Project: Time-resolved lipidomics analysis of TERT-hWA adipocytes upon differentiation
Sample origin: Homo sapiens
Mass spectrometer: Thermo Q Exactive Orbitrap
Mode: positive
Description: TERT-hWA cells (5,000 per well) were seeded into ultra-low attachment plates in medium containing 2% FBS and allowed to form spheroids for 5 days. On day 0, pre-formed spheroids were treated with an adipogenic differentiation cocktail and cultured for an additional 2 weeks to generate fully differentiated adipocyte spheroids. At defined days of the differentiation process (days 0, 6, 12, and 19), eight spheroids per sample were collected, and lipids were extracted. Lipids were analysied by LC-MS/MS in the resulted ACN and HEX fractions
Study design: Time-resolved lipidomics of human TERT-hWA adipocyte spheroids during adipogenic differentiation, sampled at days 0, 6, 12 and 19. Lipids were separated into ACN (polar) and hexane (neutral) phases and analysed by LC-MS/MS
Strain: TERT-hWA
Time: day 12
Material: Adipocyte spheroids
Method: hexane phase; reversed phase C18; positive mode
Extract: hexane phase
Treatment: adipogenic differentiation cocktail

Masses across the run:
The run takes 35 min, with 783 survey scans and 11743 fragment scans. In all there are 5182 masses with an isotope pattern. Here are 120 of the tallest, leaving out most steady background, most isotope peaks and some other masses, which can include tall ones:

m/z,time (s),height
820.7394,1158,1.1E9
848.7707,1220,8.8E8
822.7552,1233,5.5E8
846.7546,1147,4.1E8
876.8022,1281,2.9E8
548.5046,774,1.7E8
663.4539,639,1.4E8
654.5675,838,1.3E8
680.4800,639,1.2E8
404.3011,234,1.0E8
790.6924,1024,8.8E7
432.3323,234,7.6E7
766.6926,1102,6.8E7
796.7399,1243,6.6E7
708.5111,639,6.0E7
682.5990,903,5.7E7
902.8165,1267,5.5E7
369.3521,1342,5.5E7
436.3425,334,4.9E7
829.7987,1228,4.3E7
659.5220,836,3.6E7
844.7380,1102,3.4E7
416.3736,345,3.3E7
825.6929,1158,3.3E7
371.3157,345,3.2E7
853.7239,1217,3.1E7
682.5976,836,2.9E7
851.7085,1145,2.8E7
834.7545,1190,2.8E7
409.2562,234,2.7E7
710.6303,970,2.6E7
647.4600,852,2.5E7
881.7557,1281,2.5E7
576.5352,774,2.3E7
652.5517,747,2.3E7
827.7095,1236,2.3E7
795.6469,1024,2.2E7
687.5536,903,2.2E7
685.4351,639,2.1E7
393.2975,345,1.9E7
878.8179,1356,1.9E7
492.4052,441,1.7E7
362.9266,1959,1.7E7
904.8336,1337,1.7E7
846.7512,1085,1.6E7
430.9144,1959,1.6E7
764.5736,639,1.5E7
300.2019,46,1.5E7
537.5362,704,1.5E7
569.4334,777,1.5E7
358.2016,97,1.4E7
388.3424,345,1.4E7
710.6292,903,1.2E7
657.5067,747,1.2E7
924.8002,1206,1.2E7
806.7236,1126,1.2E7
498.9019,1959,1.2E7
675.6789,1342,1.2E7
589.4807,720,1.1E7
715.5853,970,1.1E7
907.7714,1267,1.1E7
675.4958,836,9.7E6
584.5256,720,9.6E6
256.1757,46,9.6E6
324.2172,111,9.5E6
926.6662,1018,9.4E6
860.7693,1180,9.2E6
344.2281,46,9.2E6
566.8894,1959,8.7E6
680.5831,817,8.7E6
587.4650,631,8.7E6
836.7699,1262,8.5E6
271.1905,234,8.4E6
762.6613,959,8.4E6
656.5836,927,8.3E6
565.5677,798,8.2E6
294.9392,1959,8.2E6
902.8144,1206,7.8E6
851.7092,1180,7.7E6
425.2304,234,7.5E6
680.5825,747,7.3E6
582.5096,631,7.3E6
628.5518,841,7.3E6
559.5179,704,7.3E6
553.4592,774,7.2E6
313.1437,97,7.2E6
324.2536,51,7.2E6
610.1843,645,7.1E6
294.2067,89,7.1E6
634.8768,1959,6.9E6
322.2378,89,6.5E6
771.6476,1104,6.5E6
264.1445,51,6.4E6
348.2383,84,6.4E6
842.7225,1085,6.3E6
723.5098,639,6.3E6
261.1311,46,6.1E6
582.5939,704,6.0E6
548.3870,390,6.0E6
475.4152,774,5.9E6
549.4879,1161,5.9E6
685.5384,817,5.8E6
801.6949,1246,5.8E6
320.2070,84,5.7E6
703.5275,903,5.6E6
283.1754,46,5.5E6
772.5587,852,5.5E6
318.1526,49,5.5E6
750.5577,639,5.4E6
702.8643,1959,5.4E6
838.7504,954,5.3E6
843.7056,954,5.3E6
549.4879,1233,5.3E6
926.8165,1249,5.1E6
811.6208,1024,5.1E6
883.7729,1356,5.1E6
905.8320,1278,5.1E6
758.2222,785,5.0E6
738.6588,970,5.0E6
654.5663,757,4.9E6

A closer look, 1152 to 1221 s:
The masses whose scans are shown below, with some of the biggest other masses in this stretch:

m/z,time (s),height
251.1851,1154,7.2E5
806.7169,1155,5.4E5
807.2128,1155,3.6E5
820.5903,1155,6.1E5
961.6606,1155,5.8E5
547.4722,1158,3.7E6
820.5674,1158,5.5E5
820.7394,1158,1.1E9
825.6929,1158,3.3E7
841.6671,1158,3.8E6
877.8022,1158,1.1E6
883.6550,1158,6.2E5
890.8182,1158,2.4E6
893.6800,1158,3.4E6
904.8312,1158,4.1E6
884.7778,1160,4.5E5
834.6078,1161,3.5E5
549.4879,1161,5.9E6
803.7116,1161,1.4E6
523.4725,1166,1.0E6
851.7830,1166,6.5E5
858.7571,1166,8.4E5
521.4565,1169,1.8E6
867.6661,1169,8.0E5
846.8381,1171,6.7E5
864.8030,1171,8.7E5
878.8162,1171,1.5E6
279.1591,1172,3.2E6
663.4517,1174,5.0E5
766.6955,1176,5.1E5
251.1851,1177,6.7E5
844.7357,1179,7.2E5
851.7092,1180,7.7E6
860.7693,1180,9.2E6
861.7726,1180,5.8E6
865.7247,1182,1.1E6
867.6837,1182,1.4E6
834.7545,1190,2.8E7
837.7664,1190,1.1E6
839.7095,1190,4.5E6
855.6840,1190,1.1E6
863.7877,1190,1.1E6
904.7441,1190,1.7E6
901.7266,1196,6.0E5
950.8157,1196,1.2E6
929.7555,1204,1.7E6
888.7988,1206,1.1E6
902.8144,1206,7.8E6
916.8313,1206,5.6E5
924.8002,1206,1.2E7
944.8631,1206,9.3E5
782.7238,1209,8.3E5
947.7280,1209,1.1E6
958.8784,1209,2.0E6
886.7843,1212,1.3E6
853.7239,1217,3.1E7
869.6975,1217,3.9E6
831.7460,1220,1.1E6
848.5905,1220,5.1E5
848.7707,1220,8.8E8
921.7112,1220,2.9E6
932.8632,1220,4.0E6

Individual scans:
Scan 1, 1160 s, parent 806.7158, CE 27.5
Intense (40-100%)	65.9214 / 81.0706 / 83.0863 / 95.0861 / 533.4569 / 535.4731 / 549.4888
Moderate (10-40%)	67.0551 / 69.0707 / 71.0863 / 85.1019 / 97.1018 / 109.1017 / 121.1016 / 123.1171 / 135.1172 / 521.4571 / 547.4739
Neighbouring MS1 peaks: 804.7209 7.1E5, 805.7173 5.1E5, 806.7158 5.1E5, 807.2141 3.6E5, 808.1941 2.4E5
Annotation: By mass alone: 135.1172 C10H15+, 123.1171 C9H15+, 121.1016 C9H13+, 109.1017 C8H13+, 97.1018 C7H13+, 95.0861 C7H11+, 85.1019 C6H13+, 83.0863 C6H11+, 81.0706 C6H9+, 71.0863 C5H11+, 69.0707 C5H9+, 67.0551 C5H7+.

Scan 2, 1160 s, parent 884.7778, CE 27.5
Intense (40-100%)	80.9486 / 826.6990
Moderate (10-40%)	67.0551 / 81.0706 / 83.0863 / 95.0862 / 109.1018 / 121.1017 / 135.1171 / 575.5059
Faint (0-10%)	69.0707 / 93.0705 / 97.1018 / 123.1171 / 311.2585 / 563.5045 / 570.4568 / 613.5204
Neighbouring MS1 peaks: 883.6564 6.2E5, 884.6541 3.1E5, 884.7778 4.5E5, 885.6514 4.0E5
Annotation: By mass alone: 135.1171 C10H15+, 123.1171 C9H15+, 121.1017 C9H13+, 109.1018 C8H13+, 97.1018 C7H13+, 95.0862 C7H11+, 93.0705 C7H9+, 83.0863 C6H11+, 81.0706 C6H9+, 69.0707 C5H9+, 67.0551 C5H7+.

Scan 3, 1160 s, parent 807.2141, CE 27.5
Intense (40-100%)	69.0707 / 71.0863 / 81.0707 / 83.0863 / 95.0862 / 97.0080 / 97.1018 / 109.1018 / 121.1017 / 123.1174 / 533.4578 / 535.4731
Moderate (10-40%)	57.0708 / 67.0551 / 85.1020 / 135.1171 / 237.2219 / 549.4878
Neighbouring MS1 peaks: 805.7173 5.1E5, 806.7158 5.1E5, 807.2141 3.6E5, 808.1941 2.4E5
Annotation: By mass alone: 135.1171 C10H15+, 123.1174 C9H15+, 121.1017 C9H13+, 109.1018 C8H13+, 97.1018 C7H13+, 95.0862 C7H11+, 85.1020 C6H13+, 83.0863 C6H11+, 81.0707 C6H9+, 71.0863 C5H11+, 69.0707 C5H9+, 67.0551 C5H7+, 57.0708 C4H9+. The spectrum may be mixed.

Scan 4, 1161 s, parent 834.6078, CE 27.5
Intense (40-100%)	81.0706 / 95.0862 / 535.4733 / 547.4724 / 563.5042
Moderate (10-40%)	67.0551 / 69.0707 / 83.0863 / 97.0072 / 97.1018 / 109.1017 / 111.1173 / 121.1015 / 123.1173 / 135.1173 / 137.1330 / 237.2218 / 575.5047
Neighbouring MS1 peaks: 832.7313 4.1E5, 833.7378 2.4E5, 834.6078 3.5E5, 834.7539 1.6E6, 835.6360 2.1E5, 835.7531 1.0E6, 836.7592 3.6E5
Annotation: By mass alone: 137.1330 C10H17+, 135.1173 C10H15+, 123.1173 C9H15+, 121.1015 C9H13+, 111.1173 C8H15+, 109.1017 C8H13+, 97.1018 C7H13+, 95.0862 C7H11+, 83.0863 C6H11+, 81.0706 C6H9+, 69.0707 C5H9+, 67.0551 C5H7+. The spectrum may be mixed.

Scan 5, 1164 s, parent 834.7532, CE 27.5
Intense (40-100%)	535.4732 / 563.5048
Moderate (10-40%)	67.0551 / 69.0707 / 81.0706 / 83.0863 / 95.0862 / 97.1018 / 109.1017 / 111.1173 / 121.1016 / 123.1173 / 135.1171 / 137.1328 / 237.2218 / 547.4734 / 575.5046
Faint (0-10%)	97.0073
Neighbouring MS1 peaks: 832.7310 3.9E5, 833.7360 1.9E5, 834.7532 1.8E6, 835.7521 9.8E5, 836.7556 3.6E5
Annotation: Level 3: TG 49:2 | C52H96O6 | [M+NH4]+.
Annotated peaks: 67.0551 = C5H7+; 69.0707 = C5H9+; 81.0706 = C6H9+; 83.0863 = C6H11+; 95.0862 = C7H11+; 97.1018 = C7H13+; 109.1017 = C8H13+; 111.1173 = C8H15+; 121.1016 = C9H13+; 123.1173 = C9H15+; 135.1171 = C10H15+; 137.1328 = C10H17+; 237.2218 = C16H29O+; 535.4732 = C34H63O4+; 547.4734 = C35H63O4+; 563.5048 = C36H67O4+; 575.5046 = C37H67O4+

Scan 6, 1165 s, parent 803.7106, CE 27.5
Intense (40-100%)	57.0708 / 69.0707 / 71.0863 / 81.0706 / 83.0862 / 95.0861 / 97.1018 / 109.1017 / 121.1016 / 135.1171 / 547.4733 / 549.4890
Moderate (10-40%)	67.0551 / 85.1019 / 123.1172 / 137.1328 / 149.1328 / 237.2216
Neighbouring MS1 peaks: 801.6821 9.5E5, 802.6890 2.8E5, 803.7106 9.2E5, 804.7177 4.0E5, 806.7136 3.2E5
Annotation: Ion C51H95O6+, likely [M+H]+ of C51H94O6; structure open.
Annotated peaks: 57.0708 = C4H9+; 67.0551 = C5H7+; 69.0707 = C5H9+; 71.0863 = C5H11+; 81.0706 = C6H9+; 83.0862 = C6H11+; 85.1019 = C6H13+; 95.0861 = C7H11+; 97.1018 = C7H13+; 109.1017 = C8H13+; 121.1016 = C9H13+; 123.1172 = C9H15+; 135.1171 = C10H15+; 137.1328 = C10H17+; 149.1328 = C11H17+; 237.2216 = C16H29O+; 547.4733 = C35H63O4+; 549.4890 = C35H65O4+

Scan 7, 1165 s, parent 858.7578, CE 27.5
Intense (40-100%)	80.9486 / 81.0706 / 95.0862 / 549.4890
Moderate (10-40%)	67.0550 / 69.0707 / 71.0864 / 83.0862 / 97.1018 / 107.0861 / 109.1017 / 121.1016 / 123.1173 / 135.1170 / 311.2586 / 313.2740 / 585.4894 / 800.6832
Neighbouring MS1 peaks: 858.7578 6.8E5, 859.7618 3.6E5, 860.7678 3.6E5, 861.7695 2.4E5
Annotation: Composition C54H100NO6+; not identified further.
Annotated peaks: 67.0550 = C5H7+; 69.0707 = C5H9+; 71.0864 = C5H11+; 81.0706 = C6H9+; 83.0862 = C6H11+; 95.0862 = C7H11+; 97.1018 = C7H13+; 107.0861 = C8H11+; 109.1017 = C8H13+; 121.1016 = C9H13+; 123.1173 = C9H15+; 135.1170 = C10H15+; 311.2586 = C19H35O3+; 313.2740 = C19H37O3+; 549.4890 = C35H65O4+; 585.4894 = C38H65O4+; 800.6832 = C50H90NO6+ (C4H10 lost)

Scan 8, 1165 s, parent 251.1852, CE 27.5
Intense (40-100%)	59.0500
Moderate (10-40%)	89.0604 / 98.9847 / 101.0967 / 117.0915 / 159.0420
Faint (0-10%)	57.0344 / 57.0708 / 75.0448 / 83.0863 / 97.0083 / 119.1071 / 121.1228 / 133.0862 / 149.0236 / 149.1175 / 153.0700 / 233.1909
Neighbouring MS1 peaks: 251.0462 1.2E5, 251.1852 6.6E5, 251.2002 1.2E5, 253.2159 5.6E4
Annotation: Ion C12H27O5+, likely [M+H]+ of C12H26O5; structure open.
Candidates for C12H26O5 [M+H]+, with the chance of each: 31% Tetrapropylene glycol, CC(O)COC(C)COC(C)COC(C)CO; 6% 1-[2-[2-(2-hydroxypropoxy)propoxy]propoxy]propan-2-ol, CC(O)COCC(C)OCC(C)OCC(C)O; 5% 3-[3-[3-(3-hydroxypropoxy)propoxy]propoxy]propan-1-ol, OCCCOCCCOCCCOCCCO; 3% CC(O)COC(C)COCC(C)OCC(C)O; 55% none of these
Annotated peaks: 57.0344 = C3H5O+; 59.0500 = C3H7O+; 83.0863 = C6H11+; 89.0604 = C4H9O2+; 101.0967 = C6H13O+; 117.0915 = C6H13O2+; 133.0862 = C6H13O3+

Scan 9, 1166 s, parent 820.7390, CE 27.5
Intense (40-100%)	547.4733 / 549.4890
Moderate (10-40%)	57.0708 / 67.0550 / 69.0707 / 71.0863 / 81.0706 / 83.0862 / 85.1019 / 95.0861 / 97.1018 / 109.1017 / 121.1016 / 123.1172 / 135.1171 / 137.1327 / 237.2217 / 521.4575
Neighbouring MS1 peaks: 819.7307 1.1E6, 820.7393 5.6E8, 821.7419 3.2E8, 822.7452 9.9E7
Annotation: Elutes with scan 6, and the two masses fit one molecule, C51H94O6, as [M+H]+ there and [M+NH4]+ here. Lipid: TG 48:2 (C51H94O6, [M+NH4]+).
Annotated peaks: 57.0708 = C4H9+; 67.0550 = C5H7+; 69.0707 = C5H9+; 71.0863 = C5H11+; 81.0706 = C6H9+; 83.0862 = C6H11+; 85.1019 = C6H13+; 95.0861 = C7H11+; 97.1018 = C7H13+; 109.1017 = C8H13+; 121.1016 = C9H13+; 123.1172 = C9H15+; 135.1171 = C10H15+; 137.1327 = C10H17+; 237.2217 = C16H29O+; 521.4575 = C33H61O4+; 547.4733 = C35H63O4+; 549.4890 = C35H65O4+

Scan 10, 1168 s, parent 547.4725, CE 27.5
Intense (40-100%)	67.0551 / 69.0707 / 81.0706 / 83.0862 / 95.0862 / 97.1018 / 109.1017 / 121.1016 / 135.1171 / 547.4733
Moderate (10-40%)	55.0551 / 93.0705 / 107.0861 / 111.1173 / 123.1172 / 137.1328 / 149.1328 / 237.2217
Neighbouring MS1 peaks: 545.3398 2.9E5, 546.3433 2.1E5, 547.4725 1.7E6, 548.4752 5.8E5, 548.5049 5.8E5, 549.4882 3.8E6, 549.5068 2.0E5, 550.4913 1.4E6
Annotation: Elutes with scan 9, whose fragments include this mass, so it may be a piece broken off in the ion source. Going by this scan only: Composition C35H63O4+; not identified further. Likely class: Glycerolipids.
Annotated peaks: 55.0551 = C4H7+; 67.0551 = C5H7+; 69.0707 = C5H9+; 81.0706 = C6H9+; 83.0862 = C6H11+; 93.0705 = C7H9+; 95.0862 = C7H11+; 97.1018 = C7H13+; 107.0861 = C8H11+; 109.1017 = C8H13+; 111.1173 = C8H15+; 121.1016 = C9H13+; 123.1172 = C9H15+; 135.1171 = C10H15+; 137.1328 = C10H17+; 149.1328 = C11H17+; 237.2217 = C16H29O+; 547.4733 = C35H63O4+ precursor

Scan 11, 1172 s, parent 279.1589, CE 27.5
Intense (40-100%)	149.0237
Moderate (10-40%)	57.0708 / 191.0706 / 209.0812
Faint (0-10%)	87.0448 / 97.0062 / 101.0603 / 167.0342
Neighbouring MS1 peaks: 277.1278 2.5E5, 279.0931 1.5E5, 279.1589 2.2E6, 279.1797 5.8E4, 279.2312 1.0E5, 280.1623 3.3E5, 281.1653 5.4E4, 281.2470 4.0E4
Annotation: Ion C16H23O4+, likely [M+H]+ of C16H22O4; structure open.
Candidates for C16H22O4 [M+H]+, with the chance of each: 6% 2-O-pentan-2-yl 1-O-propyl benzene-1,2-dicarboxylate, CCCOC(=O)c1ccccc1C(=O)OC(C)CCC; 4% Dibutyl phthalate, CCCCOC(=O)c1ccccc1C(=O)OCCCC; 3% Diisobutyl phthalate, CC(C)COC(=O)c1ccccc1C(=O)OCC(C)C; 87% none of these
Annotated peaks: 57.0708 = C4H9+; 149.0237 = C8H5O3+; 167.0342 = C8H7O4+; 191.0706 = C11H11O3+ (C5H12O lost); 209.0812 = C11H13O4+ (C5H10 lost)

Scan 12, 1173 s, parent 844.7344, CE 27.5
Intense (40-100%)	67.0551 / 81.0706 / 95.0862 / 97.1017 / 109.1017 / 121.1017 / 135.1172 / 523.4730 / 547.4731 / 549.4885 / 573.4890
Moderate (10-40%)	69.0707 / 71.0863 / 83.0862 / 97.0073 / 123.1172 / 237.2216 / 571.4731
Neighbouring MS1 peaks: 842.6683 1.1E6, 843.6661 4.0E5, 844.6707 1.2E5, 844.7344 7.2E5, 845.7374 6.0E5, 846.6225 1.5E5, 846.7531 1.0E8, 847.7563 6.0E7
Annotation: Ion C53H98NO6+, likely [M+NH4]+ of C53H94O6; structure open. Likely class: Glycerolipids.
Annotated peaks: 67.0551 = C5H7+; 69.0707 = C5H9+; 71.0863 = C5H11+; 81.0706 = C6H9+; 83.0862 = C6H11+; 95.0862 = C7H11+; 97.1017 = C7H13+; 109.1017 = C8H13+; 121.1017 = C9H13+; 123.1172 = C9H15+; 135.1172 = C10H15+; 237.2216 = C16H29O+; 523.4730 = C33H63O4+; 547.4731 = C35H63O4+; 549.4885 = C35H65O4+; 571.4731 = C37H63O4+; 573.4890 = C37H65O4+

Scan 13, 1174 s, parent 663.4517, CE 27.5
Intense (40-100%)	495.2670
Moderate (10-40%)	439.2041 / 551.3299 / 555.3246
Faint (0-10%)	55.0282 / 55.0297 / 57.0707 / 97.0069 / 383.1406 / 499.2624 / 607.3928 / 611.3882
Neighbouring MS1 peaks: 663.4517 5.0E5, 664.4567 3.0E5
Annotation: [M+H]+ of Tris(2,4-di-tert-butylphenyl)phosphate (C42H63O4P); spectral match. CC(C)(C)c1ccc(OP(=O)(Oc2ccc(C(C)(C)C)cc2C(C)(C)C)Oc2ccc(C(C)(C)C)cc2C(C)(C)C)c(C(C)(C)C)c1.
Annotated peaks: 383.1406 = C22H24O4P+; 439.2041 = C26H32O4P+; 495.2670 = C30H40O4P+; 551.3299 = C34H48O4P+; 607.3928 = C38H56O4P+ (C4H8 lost)

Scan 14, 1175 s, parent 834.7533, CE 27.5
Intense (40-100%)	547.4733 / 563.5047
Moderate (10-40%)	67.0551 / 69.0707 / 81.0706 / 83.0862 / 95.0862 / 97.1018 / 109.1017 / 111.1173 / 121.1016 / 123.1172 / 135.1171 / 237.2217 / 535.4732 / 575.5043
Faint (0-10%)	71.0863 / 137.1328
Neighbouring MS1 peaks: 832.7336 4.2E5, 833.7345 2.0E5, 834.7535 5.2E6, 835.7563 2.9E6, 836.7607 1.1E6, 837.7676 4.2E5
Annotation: triacylglycerol; TG 49:2; C52H96O6; [M+NH4]+.
Annotated peaks: 67.0551 = C5H7+; 69.0707 = C5H9+; 71.0863 = C5H11+; 81.0706 = C6H9+; 83.0862 = C6H11+; 95.0862 = C7H11+; 97.1018 = C7H13+; 109.1017 = C8H13+; 111.1173 = C8H15+; 121.1016 = C9H13+; 123.1172 = C9H15+; 135.1171 = C10H15+; 137.1328 = C10H17+; 237.2217 = C16H29O+; 535.4732 = C34H63O4+; 547.4733 = C35H63O4+; 563.5047 = C36H67O4+; 575.5043 = C37H67O4+

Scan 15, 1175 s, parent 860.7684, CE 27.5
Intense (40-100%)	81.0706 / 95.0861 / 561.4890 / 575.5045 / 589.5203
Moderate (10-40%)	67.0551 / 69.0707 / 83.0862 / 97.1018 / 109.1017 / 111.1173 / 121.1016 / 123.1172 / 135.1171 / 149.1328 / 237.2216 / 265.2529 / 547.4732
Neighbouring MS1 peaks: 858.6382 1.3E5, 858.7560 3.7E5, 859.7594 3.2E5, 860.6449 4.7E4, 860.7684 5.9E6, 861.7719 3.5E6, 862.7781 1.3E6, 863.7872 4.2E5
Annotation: Lipid: TG 51:3 (C54H98O6, [M+NH4]+).
Annotated peaks: 67.0551 = C5H7+; 69.0707 = C5H9+; 81.0706 = C6H9+; 83.0862 = C6H11+; 95.0861 = C7H11+; 97.1018 = C7H13+; 109.1017 = C8H13+; 111.1173 = C8H15+; 121.1016 = C9H13+; 123.1172 = C9H15+; 135.1171 = C10H15+; 149.1328 = C11H17+; 237.2216 = C16H29O+; 265.2529 = C18H33O+; 547.4732 = C35H63O4+; 561.4890 = C36H65O4+; 575.5045 = C37H67O4+; 589.5203 = C38H69O4+

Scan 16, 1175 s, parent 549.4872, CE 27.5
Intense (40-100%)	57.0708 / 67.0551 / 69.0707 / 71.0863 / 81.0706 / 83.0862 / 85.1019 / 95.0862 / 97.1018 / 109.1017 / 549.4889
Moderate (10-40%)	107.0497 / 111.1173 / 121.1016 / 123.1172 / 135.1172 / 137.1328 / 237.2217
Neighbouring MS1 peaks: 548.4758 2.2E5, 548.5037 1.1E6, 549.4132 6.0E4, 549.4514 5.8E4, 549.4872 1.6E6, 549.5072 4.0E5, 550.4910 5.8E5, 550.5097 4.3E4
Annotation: Appears at about the same time as scan 9, whose fragments include this mass, so it may be a piece broken off in the ion source. Going by this scan only: Composition C35H65O4+; not identified further.
Annotated peaks: 57.0708 = C4H9+; 67.0551 = C5H7+; 69.0707 = C5H9+; 71.0863 = C5H11+; 81.0706 = C6H9+; 83.0862 = C6H11+; 85.1019 = C6H13+; 95.0862 = C7H11+; 97.1018 = C7H13+; 107.0497 = C7H7O+; 109.1017 = C8H13+; 111.1173 = C8H15+; 121.1016 = C9H13+; 123.1172 = C9H15+; 135.1172 = C10H15+; 137.1328 = C10H17+; 237.2217 = C16H29O+; 549.4889 = C35H65O4+ precursor

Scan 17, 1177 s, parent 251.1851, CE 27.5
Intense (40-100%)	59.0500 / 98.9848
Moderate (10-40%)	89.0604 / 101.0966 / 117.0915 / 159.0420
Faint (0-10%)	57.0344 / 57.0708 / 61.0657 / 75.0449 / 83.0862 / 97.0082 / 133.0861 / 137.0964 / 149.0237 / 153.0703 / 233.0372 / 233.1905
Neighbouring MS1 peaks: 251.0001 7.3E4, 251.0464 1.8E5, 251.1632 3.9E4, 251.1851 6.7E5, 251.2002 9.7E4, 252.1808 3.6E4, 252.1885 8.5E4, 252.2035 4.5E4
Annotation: Ion C12H27O5+, likely [M+H]+ of C12H26O5; structure open.
Candidates for C12H26O5 [M+H]+, with the chance of each: 31% Tetrapropylene glycol, CC(O)COC(C)COC(C)COC(C)CO; 6% 1-[2-[2-(2-hydroxypropoxy)propoxy]propoxy]propan-2-ol, CC(O)COCC(C)OCC(C)OCC(C)O; 5% 3-[3-[3-(3-hydroxypropoxy)propoxy]propoxy]propan-1-ol, OCCCOCCCOCCCOCCCO; 3% CC(O)COC(C)COCC(C)OCC(C)O; 55% none of these
Annotated peaks: 57.0344 = C3H5O+; 57.0708 = C4H9+; 59.0500 = C3H7O+; 83.0862 = C6H11+; 89.0604 = C4H9O2+; 101.0966 = C6H13O+; 117.0915 = C6H13O2+; 133.0861 = C6H13O3+; 137.0964 = C9H13O+

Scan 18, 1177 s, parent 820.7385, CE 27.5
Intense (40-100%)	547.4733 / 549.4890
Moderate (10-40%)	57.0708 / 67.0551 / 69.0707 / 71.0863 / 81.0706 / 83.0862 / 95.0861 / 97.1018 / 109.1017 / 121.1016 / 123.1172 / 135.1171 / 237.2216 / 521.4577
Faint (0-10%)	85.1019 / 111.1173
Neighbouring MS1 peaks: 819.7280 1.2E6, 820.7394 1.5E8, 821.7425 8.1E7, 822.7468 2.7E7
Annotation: This mass peaks at the same time as that of scan 6, and the two masses fit one molecule, C51H94O6, as [M+H]+ there and [M+NH4]+ here. triacylglycerol; TG 48:2; C51H94O6; [M+NH4]+.
Annotated peaks: 57.0708 = C4H9+; 67.0551 = C5H7+; 69.0707 = C5H9+; 71.0863 = C5H11+; 81.0706 = C6H9+; 83.0862 = C6H11+; 85.1019 = C6H13+; 95.0861 = C7H11+; 97.1018 = C7H13+; 109.1017 = C8H13+; 111.1173 = C8H15+; 121.1016 = C9H13+; 123.1172 = C9H15+; 135.1171 = C10H15+; 237.2216 = C16H29O+; 521.4577 = C33H61O4+; 547.4733 = C35H63O4+; 549.4890 = C35H65O4+

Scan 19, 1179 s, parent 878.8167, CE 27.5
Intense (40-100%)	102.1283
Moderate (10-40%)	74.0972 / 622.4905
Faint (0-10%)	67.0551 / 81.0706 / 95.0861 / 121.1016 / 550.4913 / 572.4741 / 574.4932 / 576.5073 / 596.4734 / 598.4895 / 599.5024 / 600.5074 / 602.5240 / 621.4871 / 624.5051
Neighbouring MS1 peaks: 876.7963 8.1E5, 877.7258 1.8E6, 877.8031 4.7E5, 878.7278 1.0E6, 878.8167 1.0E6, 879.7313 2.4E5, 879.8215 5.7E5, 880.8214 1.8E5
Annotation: Composition C55H108NO6+; not identified further.
Annotated peaks: 67.0551 = C5H7+; 81.0706 = C6H9+; 95.0861 = C7H11+; 121.1016 = C9H13+

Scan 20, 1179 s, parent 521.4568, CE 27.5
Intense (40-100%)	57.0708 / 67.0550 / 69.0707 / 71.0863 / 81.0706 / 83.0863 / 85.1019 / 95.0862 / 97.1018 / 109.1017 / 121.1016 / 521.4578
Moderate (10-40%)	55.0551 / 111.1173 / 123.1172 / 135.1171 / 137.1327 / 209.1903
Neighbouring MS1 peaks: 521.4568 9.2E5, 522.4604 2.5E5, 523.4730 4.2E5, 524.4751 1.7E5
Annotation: Composition C33H61O4+; not identified further. Likely class: Glycerolipids.
Annotated peaks: 55.0551 = C4H7+; 57.0708 = C4H9+; 67.0550 = C5H7+; 69.0707 = C5H9+; 71.0863 = C5H11+; 81.0706 = C6H9+; 83.0863 = C6H11+; 85.1019 = C6H13+; 95.0862 = C7H11+; 97.1018 = C7H13+; 109.1017 = C8H13+; 111.1173 = C8H15+; 121.1016 = C9H13+; 123.1172 = C9H15+; 135.1171 = C10H15+; 137.1327 = C10H17+; 209.1903 = C14H25O+; 521.4578 = C33H61O4+ precursor

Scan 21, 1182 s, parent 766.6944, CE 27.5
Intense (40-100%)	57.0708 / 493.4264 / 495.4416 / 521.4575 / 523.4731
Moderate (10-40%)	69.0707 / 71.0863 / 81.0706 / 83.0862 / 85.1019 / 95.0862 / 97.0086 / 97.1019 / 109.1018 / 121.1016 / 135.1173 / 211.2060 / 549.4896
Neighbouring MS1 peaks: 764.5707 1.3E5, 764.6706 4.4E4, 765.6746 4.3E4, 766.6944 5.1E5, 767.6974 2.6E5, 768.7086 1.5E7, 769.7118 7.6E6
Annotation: Composition C47H92NO6+; not identified further.
Annotated peaks: 57.0708 = C4H9+; 69.0707 = C5H9+; 71.0863 = C5H11+; 81.0706 = C6H9+; 83.0862 = C6H11+; 85.1019 = C6H13+; 95.0862 = C7H11+; 97.1019 = C7H13+; 109.1018 = C8H13+; 121.1016 = C9H13+; 135.1173 = C10H15+; 211.2060 = C14H27O+; 493.4264 = C31H57O4+; 495.4416 = C31H59O4+; 521.4575 = C33H61O4+; 523.4731 = C33H63O4+; 549.4896 = C35H65O4+

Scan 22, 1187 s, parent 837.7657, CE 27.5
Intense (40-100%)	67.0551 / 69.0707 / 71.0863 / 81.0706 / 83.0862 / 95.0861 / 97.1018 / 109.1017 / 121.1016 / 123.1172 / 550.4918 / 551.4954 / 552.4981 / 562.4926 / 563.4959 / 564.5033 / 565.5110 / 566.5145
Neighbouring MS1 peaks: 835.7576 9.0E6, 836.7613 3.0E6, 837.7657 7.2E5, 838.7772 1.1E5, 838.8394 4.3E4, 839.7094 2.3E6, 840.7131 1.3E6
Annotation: Composition C51H101N2O6+; not identified further. Another ion of the same compound would help confirm this.
Annotated peaks: 67.0551 = C5H7+; 69.0707 = C5H9+; 71.0863 = C5H11+; 81.0706 = C6H9+; 83.0862 = C6H11+; 95.0861 = C7H11+; 97.1018 = C7H13+; 109.1017 = C8H13+; 121.1016 = C9H13+; 123.1172 = C9H15+; 563.4959 = C35H65NO4+•; 564.5033 = C35H66NO4+; 566.5145 = C35H68NO4+

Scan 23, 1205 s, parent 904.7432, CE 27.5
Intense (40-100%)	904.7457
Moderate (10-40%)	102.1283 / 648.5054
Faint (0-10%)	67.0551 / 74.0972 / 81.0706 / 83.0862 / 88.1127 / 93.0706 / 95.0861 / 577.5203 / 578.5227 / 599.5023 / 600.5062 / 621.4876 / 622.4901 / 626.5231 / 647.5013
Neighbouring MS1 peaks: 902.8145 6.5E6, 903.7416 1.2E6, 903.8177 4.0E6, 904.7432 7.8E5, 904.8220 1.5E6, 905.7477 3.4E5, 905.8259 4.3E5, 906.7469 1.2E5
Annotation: Composition C57H100NaO6+; not identified further. The selected precursor is its M+1 isotope peak. The spectrum may be mixed.

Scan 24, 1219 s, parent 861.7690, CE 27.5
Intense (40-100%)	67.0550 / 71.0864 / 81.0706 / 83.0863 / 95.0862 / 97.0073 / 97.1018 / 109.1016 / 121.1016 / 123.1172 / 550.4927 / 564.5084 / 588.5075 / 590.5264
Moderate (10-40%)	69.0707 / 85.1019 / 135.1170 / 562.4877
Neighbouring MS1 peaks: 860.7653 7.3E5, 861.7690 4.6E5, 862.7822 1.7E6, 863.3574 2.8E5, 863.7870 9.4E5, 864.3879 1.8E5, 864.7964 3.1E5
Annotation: Ion formula probably C53H101N2O6+. Another ion of the same compound would help confirm this.
Annotated peaks: 67.0550 = C5H7+; 69.0707 = C5H9+; 71.0864 = C5H11+; 81.0706 = C6H9+; 83.0863 = C6H11+; 85.1019 = C6H13+; 95.0862 = C7H11+; 97.1018 = C7H13+; 109.1016 = C8H13+; 121.1016 = C9H13+; 123.1172 = C9H15+; 135.1170 = C10H15+; 562.4877 = C35H64NO4+

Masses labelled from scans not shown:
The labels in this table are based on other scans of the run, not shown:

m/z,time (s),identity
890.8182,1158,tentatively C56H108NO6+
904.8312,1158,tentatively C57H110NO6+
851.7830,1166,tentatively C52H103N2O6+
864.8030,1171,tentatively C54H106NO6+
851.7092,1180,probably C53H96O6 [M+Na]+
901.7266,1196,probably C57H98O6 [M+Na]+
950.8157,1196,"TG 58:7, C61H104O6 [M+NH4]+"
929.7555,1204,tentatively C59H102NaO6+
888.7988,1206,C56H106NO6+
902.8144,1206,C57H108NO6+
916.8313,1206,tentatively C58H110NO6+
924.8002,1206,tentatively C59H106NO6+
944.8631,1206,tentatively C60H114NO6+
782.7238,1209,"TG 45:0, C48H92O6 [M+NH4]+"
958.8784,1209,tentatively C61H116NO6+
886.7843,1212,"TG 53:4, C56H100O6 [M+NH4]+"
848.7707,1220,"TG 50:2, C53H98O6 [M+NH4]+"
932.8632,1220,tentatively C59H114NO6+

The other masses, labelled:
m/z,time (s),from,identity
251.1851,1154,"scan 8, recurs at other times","probably C12H26O5 [M+H]+ (perhaps background, or a peak's tail)"
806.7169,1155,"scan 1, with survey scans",probably an isotope peak of 803.7116
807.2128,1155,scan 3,unlabelled
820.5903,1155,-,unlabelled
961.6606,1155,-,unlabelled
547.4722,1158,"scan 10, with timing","C35H63O4+, probably an in-source fragment of the molecule that gives 820.7394 (TG 48:2)"
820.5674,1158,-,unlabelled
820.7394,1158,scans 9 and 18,"TG 48:2, C51H94O6 [M+NH4]+"
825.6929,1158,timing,probably [M+Na]+ of the molecule that gives 820.7394 (TG 48:2)
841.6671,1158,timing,probably [M+K]+ of the molecule that gives 820.7394 (TG 48:2)
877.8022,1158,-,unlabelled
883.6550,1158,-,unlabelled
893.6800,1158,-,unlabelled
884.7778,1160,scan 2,unlabelled
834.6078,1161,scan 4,unlabelled
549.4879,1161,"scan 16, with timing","C35H65O4+, probably an in-source fragment of the molecule that gives 820.7394 (TG 48:2)"
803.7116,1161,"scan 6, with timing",probably [M+H]+ of the molecule that gives 820.7394 (TG 48:2)
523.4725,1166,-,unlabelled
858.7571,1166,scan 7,C54H100NO6+
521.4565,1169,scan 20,C33H61O4+
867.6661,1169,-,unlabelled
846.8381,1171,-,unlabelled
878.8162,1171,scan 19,C55H108NO6+
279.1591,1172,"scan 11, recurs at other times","probably C16H22O4 [M+H]+ (perhaps background, or a peak's tail)"
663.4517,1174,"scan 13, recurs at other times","putatively Tris(2,4-di-tert-butylphenyl)phosphate, C42H63O4P [M+H]+, usually a lab contaminant (perhaps background, or a peak's tail)"
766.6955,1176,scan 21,C47H92NO6+
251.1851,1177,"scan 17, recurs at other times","probably C12H26O5 [M+H]+ (perhaps background, or a peak's tail)"
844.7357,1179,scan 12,probably C53H94O6 [M+NH4]+
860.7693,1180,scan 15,"TG 51:3, C54H98O6 [M+NH4]+"
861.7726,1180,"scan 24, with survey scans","probably an isotope peak of 860.7693, and not the ion that its scan alone suggests"
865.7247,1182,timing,probably [M+Na]+ of the molecule that gives 860.7693 (TG 51:3)
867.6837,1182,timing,probably [M+K]+ of the molecule that gives 851.7092 (C53H96O6)
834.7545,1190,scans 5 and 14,"TG 49:2, C52H96O6 [M+NH4]+"
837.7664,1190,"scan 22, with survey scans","probably an isotope peak of 834.7545, and not the ion that its scan alone suggests"
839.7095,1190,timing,probably [M+Na]+ of the molecule that gives 834.7545 (TG 49:2)
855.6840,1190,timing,probably [M+K]+ of the molecule that gives 834.7545 (TG 49:2)
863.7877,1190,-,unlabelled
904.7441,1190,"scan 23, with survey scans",probably an isotope peak of 903.7406
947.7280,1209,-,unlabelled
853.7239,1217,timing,probably [M+Na]+ of the molecule that gives 848.7707 (TG 50:2)
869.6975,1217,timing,probably [M+K]+ of the molecule that gives 848.7707 (TG 50:2)
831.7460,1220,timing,probably [M+H]+ of the molecule that gives 848.7707 (TG 50:2)
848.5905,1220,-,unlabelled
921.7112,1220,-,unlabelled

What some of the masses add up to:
- At 1158 s, 6 masses probably come from one molecule, TG 48:2 (C51H94O6): 820.7394 [M+NH4]+, 803.7116 [M+H]+, 825.6929 [M+Na]+, 841.6671 [M+K]+, 547.4722 fragment and 549.4879 fragment.
- At 1180 s, 2 masses probably come from one molecule, TG 51:3 (C54H98O6): 860.7693 [M+NH4]+ and 865.7247 [M+Na]+.
- At 1180 s, 2 masses probably come from one molecule, C53H96O6: 851.7092 [M+Na]+ and 867.6837 [M+K]+.
- At 1190 s, 3 masses probably come from one molecule, TG 49:2 (C52H96O6): 834.7545 [M+NH4]+, 839.7095 [M+Na]+ and 855.6840 [M+K]+.
- At 1220 s, 4 masses probably come from one molecule, TG 50:2 (C53H98O6): 848.7707 [M+NH4]+, 831.7460 [M+H]+, 853.7239 [M+Na]+ and 869.6975 [M+K]+.